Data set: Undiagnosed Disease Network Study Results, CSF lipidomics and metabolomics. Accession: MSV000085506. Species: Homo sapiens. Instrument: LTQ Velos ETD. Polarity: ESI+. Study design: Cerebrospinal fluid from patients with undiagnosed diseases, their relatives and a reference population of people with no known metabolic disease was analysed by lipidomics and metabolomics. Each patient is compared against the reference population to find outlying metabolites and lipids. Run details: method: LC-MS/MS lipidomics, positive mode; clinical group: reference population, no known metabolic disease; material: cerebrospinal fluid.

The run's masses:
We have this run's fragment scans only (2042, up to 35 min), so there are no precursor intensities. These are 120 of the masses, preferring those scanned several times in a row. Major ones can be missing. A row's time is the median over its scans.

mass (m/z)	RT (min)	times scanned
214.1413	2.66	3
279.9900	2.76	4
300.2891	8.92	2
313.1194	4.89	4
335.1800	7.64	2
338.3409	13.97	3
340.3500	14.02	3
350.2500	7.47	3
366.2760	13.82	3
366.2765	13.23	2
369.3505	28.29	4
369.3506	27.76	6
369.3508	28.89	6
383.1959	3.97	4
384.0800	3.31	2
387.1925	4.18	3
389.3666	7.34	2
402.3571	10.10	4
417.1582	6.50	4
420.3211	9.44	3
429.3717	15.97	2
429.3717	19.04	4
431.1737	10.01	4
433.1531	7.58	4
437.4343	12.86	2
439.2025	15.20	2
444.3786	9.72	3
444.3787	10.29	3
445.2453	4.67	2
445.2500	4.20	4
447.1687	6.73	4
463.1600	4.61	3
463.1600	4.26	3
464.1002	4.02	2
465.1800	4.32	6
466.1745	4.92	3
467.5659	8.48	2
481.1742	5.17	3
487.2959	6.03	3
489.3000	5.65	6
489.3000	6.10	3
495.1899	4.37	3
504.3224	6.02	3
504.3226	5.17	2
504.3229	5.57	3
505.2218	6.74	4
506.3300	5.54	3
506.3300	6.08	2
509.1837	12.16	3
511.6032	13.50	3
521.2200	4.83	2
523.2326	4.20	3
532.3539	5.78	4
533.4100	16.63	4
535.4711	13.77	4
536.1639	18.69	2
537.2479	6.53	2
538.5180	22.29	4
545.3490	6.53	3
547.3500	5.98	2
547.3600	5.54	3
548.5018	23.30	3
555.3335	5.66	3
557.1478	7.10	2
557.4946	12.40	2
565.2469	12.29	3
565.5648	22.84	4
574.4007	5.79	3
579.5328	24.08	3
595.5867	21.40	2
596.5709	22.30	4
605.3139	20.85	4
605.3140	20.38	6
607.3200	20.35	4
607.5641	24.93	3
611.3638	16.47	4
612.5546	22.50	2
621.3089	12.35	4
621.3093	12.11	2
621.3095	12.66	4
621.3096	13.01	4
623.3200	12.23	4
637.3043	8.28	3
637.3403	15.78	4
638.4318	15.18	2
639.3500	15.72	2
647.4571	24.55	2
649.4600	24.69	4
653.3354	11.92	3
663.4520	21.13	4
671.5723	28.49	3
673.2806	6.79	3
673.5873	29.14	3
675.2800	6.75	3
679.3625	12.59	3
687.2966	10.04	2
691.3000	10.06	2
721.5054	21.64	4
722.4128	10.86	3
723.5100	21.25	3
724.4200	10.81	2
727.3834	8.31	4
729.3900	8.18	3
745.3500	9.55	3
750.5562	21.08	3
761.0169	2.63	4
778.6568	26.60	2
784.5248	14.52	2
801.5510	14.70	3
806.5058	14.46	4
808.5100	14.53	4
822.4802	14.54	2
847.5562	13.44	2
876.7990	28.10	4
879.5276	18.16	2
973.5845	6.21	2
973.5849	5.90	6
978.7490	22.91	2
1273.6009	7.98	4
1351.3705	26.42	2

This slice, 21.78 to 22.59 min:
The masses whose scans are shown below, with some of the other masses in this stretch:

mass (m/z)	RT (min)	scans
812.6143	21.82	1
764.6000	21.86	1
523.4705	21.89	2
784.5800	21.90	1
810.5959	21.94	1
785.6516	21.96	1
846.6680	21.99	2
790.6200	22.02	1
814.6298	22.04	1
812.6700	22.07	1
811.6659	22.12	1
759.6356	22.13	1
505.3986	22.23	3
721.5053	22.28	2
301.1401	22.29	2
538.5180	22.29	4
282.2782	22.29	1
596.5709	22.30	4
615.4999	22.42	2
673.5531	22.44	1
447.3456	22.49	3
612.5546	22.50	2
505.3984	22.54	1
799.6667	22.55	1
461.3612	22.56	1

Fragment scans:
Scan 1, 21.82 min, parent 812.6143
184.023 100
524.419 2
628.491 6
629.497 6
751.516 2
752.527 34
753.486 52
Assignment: Probably PC 38:3, C46H86NO8P, as [M+H]+. This scan alone may not settle the call.
Peak formulas, by exact mass: m/z 628.491 C32H71NO8P+; m/z 184.023 C7H6NO5+

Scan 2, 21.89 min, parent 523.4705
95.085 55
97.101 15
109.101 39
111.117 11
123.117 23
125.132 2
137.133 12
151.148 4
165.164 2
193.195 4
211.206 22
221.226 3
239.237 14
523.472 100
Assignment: Ion formula C33H63O4+; adduct and structure open. Likely class: Glycerolipids.
Peak formulas, by exact mass: m/z 523.472 C33H63O4+ precursor; m/z 239.237 C16H31O+; m/z 221.226 C16H29+; m/z 211.206 C14H27O+; m/z 193.195 C14H25+; m/z 151.148 C11H19+; m/z 137.133 C10H17+; m/z 123.117 C9H15+; m/z 111.117 C8H15+; m/z 109.101 C8H13+; m/z 97.101 C7H13+; m/z 95.085 C7H11+

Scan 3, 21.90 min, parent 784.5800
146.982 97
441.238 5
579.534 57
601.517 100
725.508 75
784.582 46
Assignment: Ion formula probably C42H84NNaO8P+. Likely class: Glycerophospholipids.
Peak formulas, by exact mass: m/z 784.582 C42H84NNaO8P+ precursor; m/z 725.508 C39H75NaO8P+; m/z 441.238 C21H39NaO6P+; m/z 146.982 C2H5NaO4P+

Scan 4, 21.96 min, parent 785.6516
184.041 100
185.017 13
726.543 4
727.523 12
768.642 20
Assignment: Ion formula probably C45H90N2O6P+. This scan alone may not settle the call.

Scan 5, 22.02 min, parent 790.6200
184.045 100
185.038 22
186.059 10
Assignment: Ion formula probably C47H84NO8+.
Peak formulas, by exact mass: m/z 184.045 C4H10NO7+

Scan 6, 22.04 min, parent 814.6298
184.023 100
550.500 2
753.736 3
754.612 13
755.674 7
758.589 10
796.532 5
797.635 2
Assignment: C46H89NO8P+; most likely C46H88NO8P as [M+H]+. No structure assigned. Likely class: Glycerophospholipids.
Peak formulas, by exact mass: m/z 754.612 C44H85NO6P+; m/z 184.023 C7H6NO5+

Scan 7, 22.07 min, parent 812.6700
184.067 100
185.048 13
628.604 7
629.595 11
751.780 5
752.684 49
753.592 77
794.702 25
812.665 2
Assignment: Ion formula probably C47H92N2O6P+. The selected precursor is its M+1 isotope peak.

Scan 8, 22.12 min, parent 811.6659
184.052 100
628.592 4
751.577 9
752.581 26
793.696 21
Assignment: Probably SM 42:3;O2, C47H91N2O6P, as [M+H]+. This scan alone may not settle the call.

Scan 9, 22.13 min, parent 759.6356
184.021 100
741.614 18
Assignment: Ion formula probably C43H88N2O6P+. This scan alone may not settle the call. Much of the strong signal is not assigned to this ion.

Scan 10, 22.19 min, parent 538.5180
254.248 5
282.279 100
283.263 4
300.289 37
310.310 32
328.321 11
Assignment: Ion formula C34H68NO3+; adduct and structure open.
Peak formulas, by exact mass: m/z 328.321 C20H42NO2+; m/z 310.310 C20H40NO+; m/z 300.289 C18H38NO2+; m/z 282.279 C18H36NO+; m/z 254.248 C16H32NO+

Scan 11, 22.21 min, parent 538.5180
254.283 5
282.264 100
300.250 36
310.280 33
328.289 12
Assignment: Ion formula C34H68NO3+; adduct and structure open. This scan alone may not settle the call. Much of the strong signal is not assigned to this ion.

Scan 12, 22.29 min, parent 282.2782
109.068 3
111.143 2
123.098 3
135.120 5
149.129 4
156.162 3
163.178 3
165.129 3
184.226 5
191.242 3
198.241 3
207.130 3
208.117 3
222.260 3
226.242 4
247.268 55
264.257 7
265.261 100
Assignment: Ion formula probably C18H36NO+.

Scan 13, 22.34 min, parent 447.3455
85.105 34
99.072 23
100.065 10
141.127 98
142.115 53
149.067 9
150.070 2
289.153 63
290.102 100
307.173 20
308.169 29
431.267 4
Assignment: Ion formula probably C28H47O4+. Much of the strong signal is not assigned to this ion.

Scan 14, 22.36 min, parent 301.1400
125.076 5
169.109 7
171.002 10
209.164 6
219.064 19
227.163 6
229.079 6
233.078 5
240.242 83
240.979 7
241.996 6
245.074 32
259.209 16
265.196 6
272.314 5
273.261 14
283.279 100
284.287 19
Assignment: Ion formula C16H22NaO4+; adduct and structure open. This ion alone may not settle the call.

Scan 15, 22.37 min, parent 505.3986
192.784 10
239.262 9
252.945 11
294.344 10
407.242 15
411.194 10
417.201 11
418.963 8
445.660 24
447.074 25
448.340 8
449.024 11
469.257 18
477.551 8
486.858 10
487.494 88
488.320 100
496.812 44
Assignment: Ion formula probably C30H53N2O4+. This scan alone may not settle the call.

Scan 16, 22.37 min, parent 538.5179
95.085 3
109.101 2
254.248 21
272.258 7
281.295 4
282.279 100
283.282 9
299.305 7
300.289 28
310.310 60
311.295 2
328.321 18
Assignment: C34H68NO3+; most likely C34H67NO3 as [M+H]+. No structure assigned. Likely class: Fatty Acyls.
Candidates for C34H67NO3 [M+H]+, with the chance of each: 2-(hexadecanoylamino)ethyl hexadecanoate, CCCCCCCCCCCCCCCC(=O)NCCOC(=O)CCCCCCCCCCCCCCC 0.25; N-hexadecanoyl-N-(2-hydroxyethyl)hexadecanamide, CCCCCCCCCCCCCCCC(=O)N(CCO)C(=O)CCCCCCCCCCCCCCC 0.06; other 0.69
Peak formulas, by exact mass: m/z 328.321 C20H42NO2+; m/z 310.310 C20H40NO+; m/z 300.289 C18H38NO2+; m/z 282.279 C18H36NO+; m/z 272.258 C16H34NO2+; m/z 254.248 C16H32NO+

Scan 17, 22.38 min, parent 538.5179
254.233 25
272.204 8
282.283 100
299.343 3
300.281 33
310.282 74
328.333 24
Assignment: Ion formula probably C34H68NO3+. Much of the strong signal is not assigned to this ion.

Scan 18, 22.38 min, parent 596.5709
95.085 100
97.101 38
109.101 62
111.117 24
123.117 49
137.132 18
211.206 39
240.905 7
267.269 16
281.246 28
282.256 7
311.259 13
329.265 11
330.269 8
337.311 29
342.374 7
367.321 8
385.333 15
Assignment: By mass alone: 137.132 C10H17+, 123.117 C9H15+, 111.117 C8H15+, 109.101 C8H13+, 97.101 C7H13+, 95.085 C7H11+.

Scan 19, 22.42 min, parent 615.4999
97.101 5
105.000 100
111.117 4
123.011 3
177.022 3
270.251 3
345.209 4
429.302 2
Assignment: C36H71O5S+; most likely C36H70O5S as [M+H]+. No structure assigned. Likely class: Carboxylic acids and derivatives.
Peak formulas, by exact mass: m/z 105.000 C3H5O2S+; m/z 97.101 C7H13+

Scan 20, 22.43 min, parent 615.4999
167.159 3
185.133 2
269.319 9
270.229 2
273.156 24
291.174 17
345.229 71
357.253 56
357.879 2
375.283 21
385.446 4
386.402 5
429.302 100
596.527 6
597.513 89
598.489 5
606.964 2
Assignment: Ion formula C36H71O5S+; adduct and structure open. This scan alone may not settle the call. Much of the strong signal is not assigned to this ion.

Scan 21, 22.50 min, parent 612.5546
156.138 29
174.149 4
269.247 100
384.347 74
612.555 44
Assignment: Ion formula probably C37H74NO5+.
Peak formulas, by exact mass: m/z 612.555 C37H74NO5+ precursor; m/z 384.347 C23H46NO3+; m/z 269.247 C17H33O2+; m/z 156.138 C9H18NO+

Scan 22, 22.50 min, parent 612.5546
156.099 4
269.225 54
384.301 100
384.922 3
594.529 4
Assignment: Ion formula probably C37H74NO5+. This scan alone may not settle the call.

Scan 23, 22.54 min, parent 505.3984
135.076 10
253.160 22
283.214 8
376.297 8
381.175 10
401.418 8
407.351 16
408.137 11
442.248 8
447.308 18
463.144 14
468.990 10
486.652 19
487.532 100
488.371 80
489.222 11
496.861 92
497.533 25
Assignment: Ion formula probably C30H53N2O4+. This scan alone may not settle the call.

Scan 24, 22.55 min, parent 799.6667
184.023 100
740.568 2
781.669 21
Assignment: Ion formula C46H92N2O6P+; adduct and structure open. This scan alone may not settle the call.

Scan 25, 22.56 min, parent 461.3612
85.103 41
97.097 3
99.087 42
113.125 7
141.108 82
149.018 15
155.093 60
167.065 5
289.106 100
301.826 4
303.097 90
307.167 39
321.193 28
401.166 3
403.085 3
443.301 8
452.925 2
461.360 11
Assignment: Ion formula probably C29H49O4+. This scan alone may not settle the call. Much of the strong signal is not assigned to this ion.

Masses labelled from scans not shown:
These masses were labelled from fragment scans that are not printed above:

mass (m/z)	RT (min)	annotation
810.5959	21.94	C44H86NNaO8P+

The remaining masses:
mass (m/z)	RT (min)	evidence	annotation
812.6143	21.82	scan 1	likely PC 38:3, C46H86NO8P [M+H]+
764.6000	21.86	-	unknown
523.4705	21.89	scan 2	C33H63O4+
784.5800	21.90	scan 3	tentatively C42H84NNaO8P+
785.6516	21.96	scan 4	tentatively C45H90N2O6P+
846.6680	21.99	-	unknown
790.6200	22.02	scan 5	tentatively C47H84NO8+
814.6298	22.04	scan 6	probably C46H88NO8P [M+H]+
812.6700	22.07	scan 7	perhaps an isotope peak of C47H92N2O6P+
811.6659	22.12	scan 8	likely SM 42:3;O2, C47H91N2O6P [M+H]+
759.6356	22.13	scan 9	tentatively C43H88N2O6P+ (the spectrum may be mixed)
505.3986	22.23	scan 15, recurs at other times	tentatively C30H53N2O4+ (perhaps background, or a peak's tail)
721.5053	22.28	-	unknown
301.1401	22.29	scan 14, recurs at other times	probably C16H22NaO4+ (perhaps background, or a peak's tail)
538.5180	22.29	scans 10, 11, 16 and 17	probably C34H67NO3 [M+H]+
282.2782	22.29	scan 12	tentatively C18H36NO+
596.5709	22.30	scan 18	unknown
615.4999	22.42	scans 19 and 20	probably C36H70O5S [M+H]+
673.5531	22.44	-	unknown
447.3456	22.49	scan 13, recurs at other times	tentatively C28H47O4+ (the spectrum may be mixed) (perhaps background, or a peak's tail)
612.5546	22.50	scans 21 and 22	tentatively C37H74NO5+
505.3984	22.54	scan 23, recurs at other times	tentatively C30H53N2O4+ (perhaps background, or a peak's tail)
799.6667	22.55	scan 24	probably C46H92N2O6P+
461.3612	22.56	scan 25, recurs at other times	tentatively C29H49O4+ (the spectrum may be mixed) (perhaps background, or a peak's tail)